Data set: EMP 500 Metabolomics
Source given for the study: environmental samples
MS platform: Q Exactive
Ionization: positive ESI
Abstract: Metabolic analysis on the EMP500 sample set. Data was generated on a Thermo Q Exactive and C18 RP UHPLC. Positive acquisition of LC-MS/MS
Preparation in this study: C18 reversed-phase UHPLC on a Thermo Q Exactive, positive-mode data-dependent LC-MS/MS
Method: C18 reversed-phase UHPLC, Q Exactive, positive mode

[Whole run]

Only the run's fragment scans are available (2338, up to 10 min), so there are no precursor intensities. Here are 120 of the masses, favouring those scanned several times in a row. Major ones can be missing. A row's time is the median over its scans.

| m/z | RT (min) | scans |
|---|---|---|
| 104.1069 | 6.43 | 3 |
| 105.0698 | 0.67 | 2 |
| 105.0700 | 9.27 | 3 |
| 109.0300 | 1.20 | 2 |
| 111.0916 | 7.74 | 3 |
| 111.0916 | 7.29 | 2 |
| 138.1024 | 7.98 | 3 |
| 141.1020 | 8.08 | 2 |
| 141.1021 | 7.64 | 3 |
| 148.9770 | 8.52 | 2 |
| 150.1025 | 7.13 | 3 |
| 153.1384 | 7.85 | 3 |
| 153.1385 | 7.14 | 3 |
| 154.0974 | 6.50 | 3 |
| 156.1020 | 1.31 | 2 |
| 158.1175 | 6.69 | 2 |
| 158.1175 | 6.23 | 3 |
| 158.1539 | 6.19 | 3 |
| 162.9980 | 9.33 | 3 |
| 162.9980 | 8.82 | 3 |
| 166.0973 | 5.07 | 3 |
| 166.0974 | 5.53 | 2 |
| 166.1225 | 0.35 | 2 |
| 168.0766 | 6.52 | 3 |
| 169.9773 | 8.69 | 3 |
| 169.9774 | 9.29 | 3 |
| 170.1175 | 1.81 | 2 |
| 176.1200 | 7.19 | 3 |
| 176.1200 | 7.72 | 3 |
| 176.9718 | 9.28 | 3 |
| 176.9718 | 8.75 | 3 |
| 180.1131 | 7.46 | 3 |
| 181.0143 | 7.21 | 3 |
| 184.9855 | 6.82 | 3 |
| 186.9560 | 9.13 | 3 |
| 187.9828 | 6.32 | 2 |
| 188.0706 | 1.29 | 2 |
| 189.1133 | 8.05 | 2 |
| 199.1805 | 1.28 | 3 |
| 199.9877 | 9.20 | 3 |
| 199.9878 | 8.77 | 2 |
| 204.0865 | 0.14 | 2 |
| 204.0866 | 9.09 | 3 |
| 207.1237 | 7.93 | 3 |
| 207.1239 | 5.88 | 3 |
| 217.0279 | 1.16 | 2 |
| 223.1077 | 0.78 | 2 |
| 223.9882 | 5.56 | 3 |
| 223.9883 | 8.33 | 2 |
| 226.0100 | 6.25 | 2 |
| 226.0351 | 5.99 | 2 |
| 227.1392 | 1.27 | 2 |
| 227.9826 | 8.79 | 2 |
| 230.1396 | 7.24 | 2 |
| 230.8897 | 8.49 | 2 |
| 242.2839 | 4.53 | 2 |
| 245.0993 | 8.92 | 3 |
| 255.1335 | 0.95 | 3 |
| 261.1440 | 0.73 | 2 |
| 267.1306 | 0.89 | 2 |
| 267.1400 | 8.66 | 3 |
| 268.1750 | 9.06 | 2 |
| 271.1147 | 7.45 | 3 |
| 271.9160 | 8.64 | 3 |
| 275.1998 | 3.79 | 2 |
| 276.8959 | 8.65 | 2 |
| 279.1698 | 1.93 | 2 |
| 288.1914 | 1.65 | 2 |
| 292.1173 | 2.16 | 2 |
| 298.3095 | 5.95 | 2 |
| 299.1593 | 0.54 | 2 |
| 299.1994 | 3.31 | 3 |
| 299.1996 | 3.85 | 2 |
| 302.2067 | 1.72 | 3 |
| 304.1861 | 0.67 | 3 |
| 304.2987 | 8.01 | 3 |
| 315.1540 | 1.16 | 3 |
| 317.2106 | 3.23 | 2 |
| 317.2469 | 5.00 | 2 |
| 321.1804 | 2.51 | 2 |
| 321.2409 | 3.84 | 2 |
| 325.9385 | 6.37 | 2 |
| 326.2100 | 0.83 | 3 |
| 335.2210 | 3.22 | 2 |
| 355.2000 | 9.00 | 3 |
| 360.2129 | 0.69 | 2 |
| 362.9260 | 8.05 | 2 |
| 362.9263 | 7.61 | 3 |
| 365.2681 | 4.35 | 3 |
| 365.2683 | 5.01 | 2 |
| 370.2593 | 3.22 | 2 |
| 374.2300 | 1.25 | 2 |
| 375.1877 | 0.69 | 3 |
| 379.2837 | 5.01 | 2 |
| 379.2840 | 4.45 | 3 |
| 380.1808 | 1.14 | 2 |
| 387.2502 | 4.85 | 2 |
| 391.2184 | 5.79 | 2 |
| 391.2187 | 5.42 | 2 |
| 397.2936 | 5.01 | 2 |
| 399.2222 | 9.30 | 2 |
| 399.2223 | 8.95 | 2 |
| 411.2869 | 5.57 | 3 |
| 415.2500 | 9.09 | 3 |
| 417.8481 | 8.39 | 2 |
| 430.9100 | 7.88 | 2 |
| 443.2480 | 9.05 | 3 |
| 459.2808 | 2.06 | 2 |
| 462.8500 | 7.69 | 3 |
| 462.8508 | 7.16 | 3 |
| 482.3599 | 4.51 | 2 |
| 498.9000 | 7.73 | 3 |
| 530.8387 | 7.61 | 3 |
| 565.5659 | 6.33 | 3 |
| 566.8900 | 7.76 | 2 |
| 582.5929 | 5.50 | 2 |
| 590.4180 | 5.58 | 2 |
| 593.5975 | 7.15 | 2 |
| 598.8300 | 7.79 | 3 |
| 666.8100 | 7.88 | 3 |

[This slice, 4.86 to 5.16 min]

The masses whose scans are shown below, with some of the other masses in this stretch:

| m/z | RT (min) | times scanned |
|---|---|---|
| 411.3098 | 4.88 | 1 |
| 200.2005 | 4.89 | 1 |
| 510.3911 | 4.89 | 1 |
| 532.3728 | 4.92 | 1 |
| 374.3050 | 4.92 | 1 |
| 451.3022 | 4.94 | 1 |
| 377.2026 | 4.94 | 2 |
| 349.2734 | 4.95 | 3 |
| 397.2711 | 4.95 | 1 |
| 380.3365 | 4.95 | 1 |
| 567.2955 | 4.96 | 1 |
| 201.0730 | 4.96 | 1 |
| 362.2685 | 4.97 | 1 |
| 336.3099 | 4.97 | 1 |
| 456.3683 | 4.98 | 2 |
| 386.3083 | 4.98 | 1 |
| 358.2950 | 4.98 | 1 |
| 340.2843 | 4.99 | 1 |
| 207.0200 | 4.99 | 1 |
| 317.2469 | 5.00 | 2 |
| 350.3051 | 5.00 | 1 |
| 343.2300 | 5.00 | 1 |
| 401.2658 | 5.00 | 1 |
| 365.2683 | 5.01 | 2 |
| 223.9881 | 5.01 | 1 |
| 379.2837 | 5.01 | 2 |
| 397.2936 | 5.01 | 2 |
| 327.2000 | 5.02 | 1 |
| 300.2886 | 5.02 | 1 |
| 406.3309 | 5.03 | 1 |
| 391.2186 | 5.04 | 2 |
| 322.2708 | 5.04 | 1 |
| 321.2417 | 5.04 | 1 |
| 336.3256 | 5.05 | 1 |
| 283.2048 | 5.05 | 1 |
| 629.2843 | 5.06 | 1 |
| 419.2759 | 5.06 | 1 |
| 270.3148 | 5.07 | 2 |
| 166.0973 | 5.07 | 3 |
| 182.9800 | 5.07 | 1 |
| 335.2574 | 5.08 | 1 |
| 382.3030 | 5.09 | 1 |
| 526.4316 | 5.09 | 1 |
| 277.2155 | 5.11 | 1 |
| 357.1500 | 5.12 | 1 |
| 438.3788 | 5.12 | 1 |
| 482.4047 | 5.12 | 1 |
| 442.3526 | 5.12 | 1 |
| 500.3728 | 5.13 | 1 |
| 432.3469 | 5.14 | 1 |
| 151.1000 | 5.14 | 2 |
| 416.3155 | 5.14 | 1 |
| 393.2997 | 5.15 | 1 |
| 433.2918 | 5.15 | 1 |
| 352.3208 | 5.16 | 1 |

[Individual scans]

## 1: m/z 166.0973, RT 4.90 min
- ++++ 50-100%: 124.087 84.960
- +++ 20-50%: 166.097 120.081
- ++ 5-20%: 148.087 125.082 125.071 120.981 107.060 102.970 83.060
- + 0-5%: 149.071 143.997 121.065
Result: Precursor loses H2O to 148.087, C2H2O to 124.087. Ion C8H12N3O+, likely [M+H]+ of C8H11N3O; structure open. (p = 0.76)

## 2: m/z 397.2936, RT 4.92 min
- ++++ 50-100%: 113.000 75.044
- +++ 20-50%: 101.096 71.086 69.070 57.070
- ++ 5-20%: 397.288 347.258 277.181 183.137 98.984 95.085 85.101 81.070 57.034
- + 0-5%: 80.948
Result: Ion C23H41O5+, likely [M+H]+ of C23H40O5; structure open. A better scan would help confirm this. (p = 0.72)

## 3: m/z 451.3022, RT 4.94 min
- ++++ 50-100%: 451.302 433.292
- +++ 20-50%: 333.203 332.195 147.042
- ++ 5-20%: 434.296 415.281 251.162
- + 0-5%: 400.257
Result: Precursor loses H2O to 433.292, 2 H2O to 415.281. Ion C24H44NaO6+, likely [M+Na]+ of C24H44O6; structure open. (p = 0.81)

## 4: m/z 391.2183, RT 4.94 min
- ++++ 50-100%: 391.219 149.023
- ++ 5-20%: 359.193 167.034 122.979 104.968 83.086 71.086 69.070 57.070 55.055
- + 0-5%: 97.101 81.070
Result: Small ions: 83.086 C6H11+, 71.086 C5H11+, 69.070 C5H9+, 57.070 C4H9+, 55.055 C4H7+. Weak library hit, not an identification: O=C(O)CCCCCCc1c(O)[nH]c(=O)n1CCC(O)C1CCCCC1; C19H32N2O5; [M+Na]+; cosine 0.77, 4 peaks.

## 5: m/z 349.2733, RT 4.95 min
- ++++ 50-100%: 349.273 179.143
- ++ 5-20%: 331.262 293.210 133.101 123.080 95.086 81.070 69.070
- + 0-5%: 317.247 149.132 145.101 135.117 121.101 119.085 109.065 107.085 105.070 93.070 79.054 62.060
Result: Precursor loses C4H8 to 293.210. [M+H]+ of C22H36O3; a weak lead is 12,15-Epoxy-13,14-dimethyleicosa-10,12,14-trienoic acid, CCCCCc1oc(C=CCCCCCCCCC(=O)O)c(C)c1C or something close to it. (p = 0.53)

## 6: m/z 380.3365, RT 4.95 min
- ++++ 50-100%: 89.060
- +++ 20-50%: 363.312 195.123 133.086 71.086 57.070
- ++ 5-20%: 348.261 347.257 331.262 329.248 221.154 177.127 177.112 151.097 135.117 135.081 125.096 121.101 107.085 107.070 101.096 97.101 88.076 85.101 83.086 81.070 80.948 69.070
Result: Precursor loses NH3 to 363.312. Likely 3,6,9,12-Tetraoxatetracosan-1-ol, CCCCCCCCCCCCOCCOCCOCCOCCO or a close isomer (C20H42O5, [M+NH4]+). (p = 0.73) Likely class: Organooxygen compounds.

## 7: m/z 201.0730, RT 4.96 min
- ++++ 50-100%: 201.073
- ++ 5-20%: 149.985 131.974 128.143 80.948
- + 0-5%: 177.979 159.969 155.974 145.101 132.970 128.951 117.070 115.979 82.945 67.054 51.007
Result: Reads as inorganic or metal-containing ion. (p = 0.80)

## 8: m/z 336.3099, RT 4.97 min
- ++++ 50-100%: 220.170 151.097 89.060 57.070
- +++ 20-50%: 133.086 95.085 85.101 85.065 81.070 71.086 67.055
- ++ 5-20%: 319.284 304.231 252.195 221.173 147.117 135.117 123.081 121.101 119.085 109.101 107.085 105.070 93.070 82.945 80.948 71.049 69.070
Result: Precursor loses NH3 to 319.284. Ion formula probably C18H42NO4+. A better scan would help confirm this. (p = 0.77)

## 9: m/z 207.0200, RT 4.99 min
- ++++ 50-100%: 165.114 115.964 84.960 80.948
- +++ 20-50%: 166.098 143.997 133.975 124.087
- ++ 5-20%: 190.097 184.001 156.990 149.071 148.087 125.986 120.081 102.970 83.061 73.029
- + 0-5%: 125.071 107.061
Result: Reads as inorganic or metal-containing ion. A better scan would help confirm this. (p = 0.78)

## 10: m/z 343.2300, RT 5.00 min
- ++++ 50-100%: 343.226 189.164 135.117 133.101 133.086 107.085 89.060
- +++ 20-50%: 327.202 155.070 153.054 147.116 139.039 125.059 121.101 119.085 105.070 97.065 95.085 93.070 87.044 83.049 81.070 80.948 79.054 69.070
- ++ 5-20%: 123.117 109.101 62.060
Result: Small ions: 135.117 C10H15+, 133.101 C10H13+, 133.086 C6H13O3+, 107.085 C8H11+, 89.060 C4H9O2+. Often a marker: 133.086 (polyethylene glycol unit), 89.060 (polyethylene glycol unit); isomers are possible.

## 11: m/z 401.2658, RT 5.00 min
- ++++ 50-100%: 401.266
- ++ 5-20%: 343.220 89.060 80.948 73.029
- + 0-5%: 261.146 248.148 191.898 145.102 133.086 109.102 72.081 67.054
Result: Appears at about the same time as scan 6, and together they fit one molecule, C20H42O5, as [M+NH4]+ there and [M+K]+ here. Going by this scan only: Small ions: 145.102 C11H13+, 89.060 C4H9O2+, 73.029 C3H5O2+, 72.081 C4H10N+, 67.054 C5H7+. Often a marker: 89.060 (polyethylene glycol unit); isomers are possible.

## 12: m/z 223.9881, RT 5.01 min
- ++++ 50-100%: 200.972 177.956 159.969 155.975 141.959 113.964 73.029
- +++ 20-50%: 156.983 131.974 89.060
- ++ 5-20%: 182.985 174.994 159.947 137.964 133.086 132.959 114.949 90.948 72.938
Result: Reads as inorganic or metal-containing ion. (p = 0.80)

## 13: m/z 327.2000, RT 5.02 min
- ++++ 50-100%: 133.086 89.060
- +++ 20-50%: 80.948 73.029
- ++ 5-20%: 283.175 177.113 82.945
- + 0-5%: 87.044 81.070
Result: Likely heptaethylene glycol, OCCOCCOCCOCCOCCOCCOCCO (C14H30O8, [M+H]+). (p = 0.72).
Structure candidates for C14H30O8 [M+H]+, most likely first:
- 0.72 heptaethylene glycol, OCCOCCOCCOCCOCCOCCOCCO
- 0.28 not listed

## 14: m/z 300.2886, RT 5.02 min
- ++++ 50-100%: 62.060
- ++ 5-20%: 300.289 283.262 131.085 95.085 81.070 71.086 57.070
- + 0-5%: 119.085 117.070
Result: Putatively Palmitoylethanolamide (C18H37NO2, [M+H]+): CCCCCCCCCCCCCCCC(=O)NCCO The spectrum does not place double bonds or branches.

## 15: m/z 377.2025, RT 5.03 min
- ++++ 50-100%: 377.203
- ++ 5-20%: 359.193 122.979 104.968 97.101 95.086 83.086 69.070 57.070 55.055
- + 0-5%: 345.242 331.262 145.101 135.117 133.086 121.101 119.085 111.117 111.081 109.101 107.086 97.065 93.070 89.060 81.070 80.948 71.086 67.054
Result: Precursor loses H2O to 359.193. Small ions: 97.101 C7H13+, 95.086 C7H11+, 83.086 C6H11+, 69.070 C5H9+, 57.070 C4H9+.

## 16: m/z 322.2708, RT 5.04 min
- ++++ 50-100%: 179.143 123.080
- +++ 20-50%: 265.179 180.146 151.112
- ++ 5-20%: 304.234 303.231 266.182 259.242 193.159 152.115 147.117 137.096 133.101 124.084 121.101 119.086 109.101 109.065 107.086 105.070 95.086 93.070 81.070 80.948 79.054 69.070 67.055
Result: Comes out with scan 14, and together they fit one molecule, C18H37NO2, as [M+H]+ there and [M+Na]+ here. So this ion is probably C18H37NNaO2+.

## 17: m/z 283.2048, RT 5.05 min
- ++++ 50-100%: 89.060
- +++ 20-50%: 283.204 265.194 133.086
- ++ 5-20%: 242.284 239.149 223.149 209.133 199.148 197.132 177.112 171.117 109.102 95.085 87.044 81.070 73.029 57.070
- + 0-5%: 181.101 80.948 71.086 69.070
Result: Precursor loses H2O to 265.194. Ion formula C20H27O+; adduct and structure open. A better scan would help confirm this. Some main peaks are unassigned, so the spectrum may be mixed.

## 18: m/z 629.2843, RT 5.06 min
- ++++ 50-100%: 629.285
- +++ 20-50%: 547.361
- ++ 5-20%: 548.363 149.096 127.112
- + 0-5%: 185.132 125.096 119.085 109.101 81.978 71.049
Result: Small ions: 149.096 C10H13O+, 127.112 C8H15O+, 125.096 C8H13O+, 71.049 C4H7O+.

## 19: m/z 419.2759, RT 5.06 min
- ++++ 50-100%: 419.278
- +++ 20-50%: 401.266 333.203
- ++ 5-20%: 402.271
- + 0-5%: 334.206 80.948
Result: Appears at about the same time as scan 2, and together they fit one molecule, C23H40O5, as [M+H]+ there and [M+Na]+ here. That would make the ion C23H40NaO5+.

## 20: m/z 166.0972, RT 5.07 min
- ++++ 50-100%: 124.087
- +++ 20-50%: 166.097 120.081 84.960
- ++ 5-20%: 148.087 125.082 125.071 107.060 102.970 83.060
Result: Precursor loses H2O to 148.087, C2H2O to 124.087. Ion C8H12N3O+, likely [M+H]+ of C8H11N3O; structure open. (p = 0.75)

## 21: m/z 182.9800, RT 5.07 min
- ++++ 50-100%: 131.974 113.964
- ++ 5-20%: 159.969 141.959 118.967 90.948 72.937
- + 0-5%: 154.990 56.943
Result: Reads as inorganic or metal-containing ion. (p = 0.80)

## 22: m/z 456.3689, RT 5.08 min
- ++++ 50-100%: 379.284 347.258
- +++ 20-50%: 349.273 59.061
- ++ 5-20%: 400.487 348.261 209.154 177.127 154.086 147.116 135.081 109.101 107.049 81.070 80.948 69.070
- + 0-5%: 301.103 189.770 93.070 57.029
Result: Small ions: 147.116 C11H15+, 109.101 C8H13+, 81.070 C6H9+, 69.070 C5H9+, 59.061 C2H7N2+.

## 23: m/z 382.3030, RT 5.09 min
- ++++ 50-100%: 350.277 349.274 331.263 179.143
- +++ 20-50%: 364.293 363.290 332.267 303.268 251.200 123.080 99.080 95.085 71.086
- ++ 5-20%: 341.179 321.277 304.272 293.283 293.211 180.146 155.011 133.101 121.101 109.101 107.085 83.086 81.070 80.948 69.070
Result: Precursor loses H2O to 364.293, CH4O to 350.277. Small ions: 123.080 C8H11O+, 99.080 C6H11O+, 95.085 C7H11+, 81.070 C6H9+, 71.086 C5H11+.

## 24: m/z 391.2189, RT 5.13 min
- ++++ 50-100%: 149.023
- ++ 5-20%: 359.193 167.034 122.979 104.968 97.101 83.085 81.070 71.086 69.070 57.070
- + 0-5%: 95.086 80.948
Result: Precursor loses CH4O to 359.193. Small ions: 97.101 C7H13+, 83.085 C6H11+, 71.086 C5H11+, 69.070 C5H9+, 57.070 C4H9+. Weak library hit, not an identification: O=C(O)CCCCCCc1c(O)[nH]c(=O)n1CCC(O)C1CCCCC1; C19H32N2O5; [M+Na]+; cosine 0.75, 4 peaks.

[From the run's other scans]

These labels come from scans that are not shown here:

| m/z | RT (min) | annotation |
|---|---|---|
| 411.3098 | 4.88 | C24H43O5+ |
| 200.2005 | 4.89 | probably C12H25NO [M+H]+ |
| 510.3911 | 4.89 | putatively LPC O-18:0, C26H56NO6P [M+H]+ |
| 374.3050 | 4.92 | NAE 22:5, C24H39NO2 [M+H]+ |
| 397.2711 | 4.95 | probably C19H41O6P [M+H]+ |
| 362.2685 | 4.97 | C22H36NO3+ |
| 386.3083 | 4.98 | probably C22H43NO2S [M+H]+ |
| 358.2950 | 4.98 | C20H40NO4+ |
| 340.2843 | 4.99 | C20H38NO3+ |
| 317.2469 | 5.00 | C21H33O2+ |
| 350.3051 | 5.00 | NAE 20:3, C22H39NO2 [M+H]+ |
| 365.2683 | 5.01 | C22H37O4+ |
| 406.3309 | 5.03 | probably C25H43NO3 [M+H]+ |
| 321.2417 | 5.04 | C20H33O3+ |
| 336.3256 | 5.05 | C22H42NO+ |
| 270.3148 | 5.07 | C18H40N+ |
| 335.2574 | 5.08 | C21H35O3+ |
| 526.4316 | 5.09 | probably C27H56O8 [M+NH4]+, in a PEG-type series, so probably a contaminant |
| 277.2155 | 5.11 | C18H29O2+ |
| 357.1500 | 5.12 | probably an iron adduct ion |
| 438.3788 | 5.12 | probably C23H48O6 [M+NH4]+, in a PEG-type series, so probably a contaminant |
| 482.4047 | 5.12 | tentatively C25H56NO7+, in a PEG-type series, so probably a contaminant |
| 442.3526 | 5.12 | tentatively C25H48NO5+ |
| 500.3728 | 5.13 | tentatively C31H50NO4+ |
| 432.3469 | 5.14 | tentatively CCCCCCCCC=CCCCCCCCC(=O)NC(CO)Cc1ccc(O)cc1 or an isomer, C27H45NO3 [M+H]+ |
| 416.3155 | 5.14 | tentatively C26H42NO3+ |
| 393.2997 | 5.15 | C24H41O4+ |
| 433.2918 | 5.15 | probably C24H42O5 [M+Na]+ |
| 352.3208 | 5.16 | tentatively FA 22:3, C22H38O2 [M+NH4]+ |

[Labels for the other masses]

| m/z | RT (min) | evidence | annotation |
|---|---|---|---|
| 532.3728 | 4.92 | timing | probably [M+Na]+ of the molecule that gives 510.3911 (putatively LPC O-18:0) |
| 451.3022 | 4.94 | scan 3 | probably C24H44O6 [M+Na]+ |
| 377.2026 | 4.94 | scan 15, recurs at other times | unknown (perhaps background, or a peak's tail) |
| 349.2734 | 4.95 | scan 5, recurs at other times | tentatively 12,15-Epoxy-13,14-dimethyleicosa-10,12,14-trienoic acid or an isomer, C22H36O3 [M+H]+ (perhaps background, or a peak's tail) |
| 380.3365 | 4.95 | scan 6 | likely 3,6,9,12-Tetraoxatetracosan-1-ol or an isomer, C20H42O5 [M+NH4]+, usually a lab contaminant |
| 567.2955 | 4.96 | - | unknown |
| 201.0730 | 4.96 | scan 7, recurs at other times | probably an inorganic or metal-containing ion (perhaps background, or a peak's tail) |
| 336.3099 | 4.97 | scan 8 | tentatively C18H42NO4+ |
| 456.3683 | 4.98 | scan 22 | unknown |
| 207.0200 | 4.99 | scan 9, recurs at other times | probably an inorganic or metal-containing ion (perhaps background, or a peak's tail) |
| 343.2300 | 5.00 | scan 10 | unknown |
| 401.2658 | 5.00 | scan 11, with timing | probably [M+K]+ of the molecule that gives 380.3365 (likely 3,6,9,12-Tetraoxatetracosan-1-ol or an isomer), usually a lab contaminant |
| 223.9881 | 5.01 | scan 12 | probably an inorganic or metal-containing ion |
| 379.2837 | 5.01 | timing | probably [M+H-H2O]+ of the molecule that gives 397.2936 (C23H40O5) |
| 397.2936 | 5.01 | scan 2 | probably C23H40O5 [M+H]+ |
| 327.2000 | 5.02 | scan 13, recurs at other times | likely heptaethylene glycol, C14H30O8 [M+H]+, usually a lab contaminant (perhaps background, or a peak's tail) |
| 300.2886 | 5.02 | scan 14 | putatively Palmitoylethanolamide or an isomer, C18H37NO2 [M+H]+ |
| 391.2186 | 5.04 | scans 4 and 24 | unknown |
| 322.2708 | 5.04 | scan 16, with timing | probably [M+Na]+ of the molecule that gives 300.2886 (putatively Palmitoylethanolamide or an isomer) |
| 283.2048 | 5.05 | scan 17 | probably C20H27O+ (the spectrum may be mixed) |
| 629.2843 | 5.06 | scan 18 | unknown |
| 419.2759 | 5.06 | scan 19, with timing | probably [M+Na]+ of the molecule that gives 397.2936 (C23H40O5) |
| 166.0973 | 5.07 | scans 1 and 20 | probably C8H11N3O [M+H]+ |
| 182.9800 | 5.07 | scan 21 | probably an inorganic or metal-containing ion |
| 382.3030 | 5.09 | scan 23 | unknown |
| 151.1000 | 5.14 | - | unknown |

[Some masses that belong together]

- At 4.89 min, 2 masses probably come from one molecule, putatively LPC O-18:0 (C26H56NO6P): 510.3911 [M+H]+ and 532.3728 [M+Na]+.
- At 4.95 min, 2 masses probably come from one molecule, likely 3,6,9,12-Tetraoxatetracosan-1-ol or an isomer (C20H42O5), usually a lab contaminant: 380.3365 [M+NH4]+ and 401.2658 [M+K]+.
- At 5.01 min, 3 masses probably come from one molecule, C23H40O5: 397.2936 [M+H]+, 419.2759 [M+Na]+ and 379.2837 [M+H-H2O]+.
- At 5.02 min, 2 masses probably come from one molecule, putatively Palmitoylethanolamide or an isomer (C18H37NO2): 300.2886 [M+H]+ and 322.2708 [M+Na]+.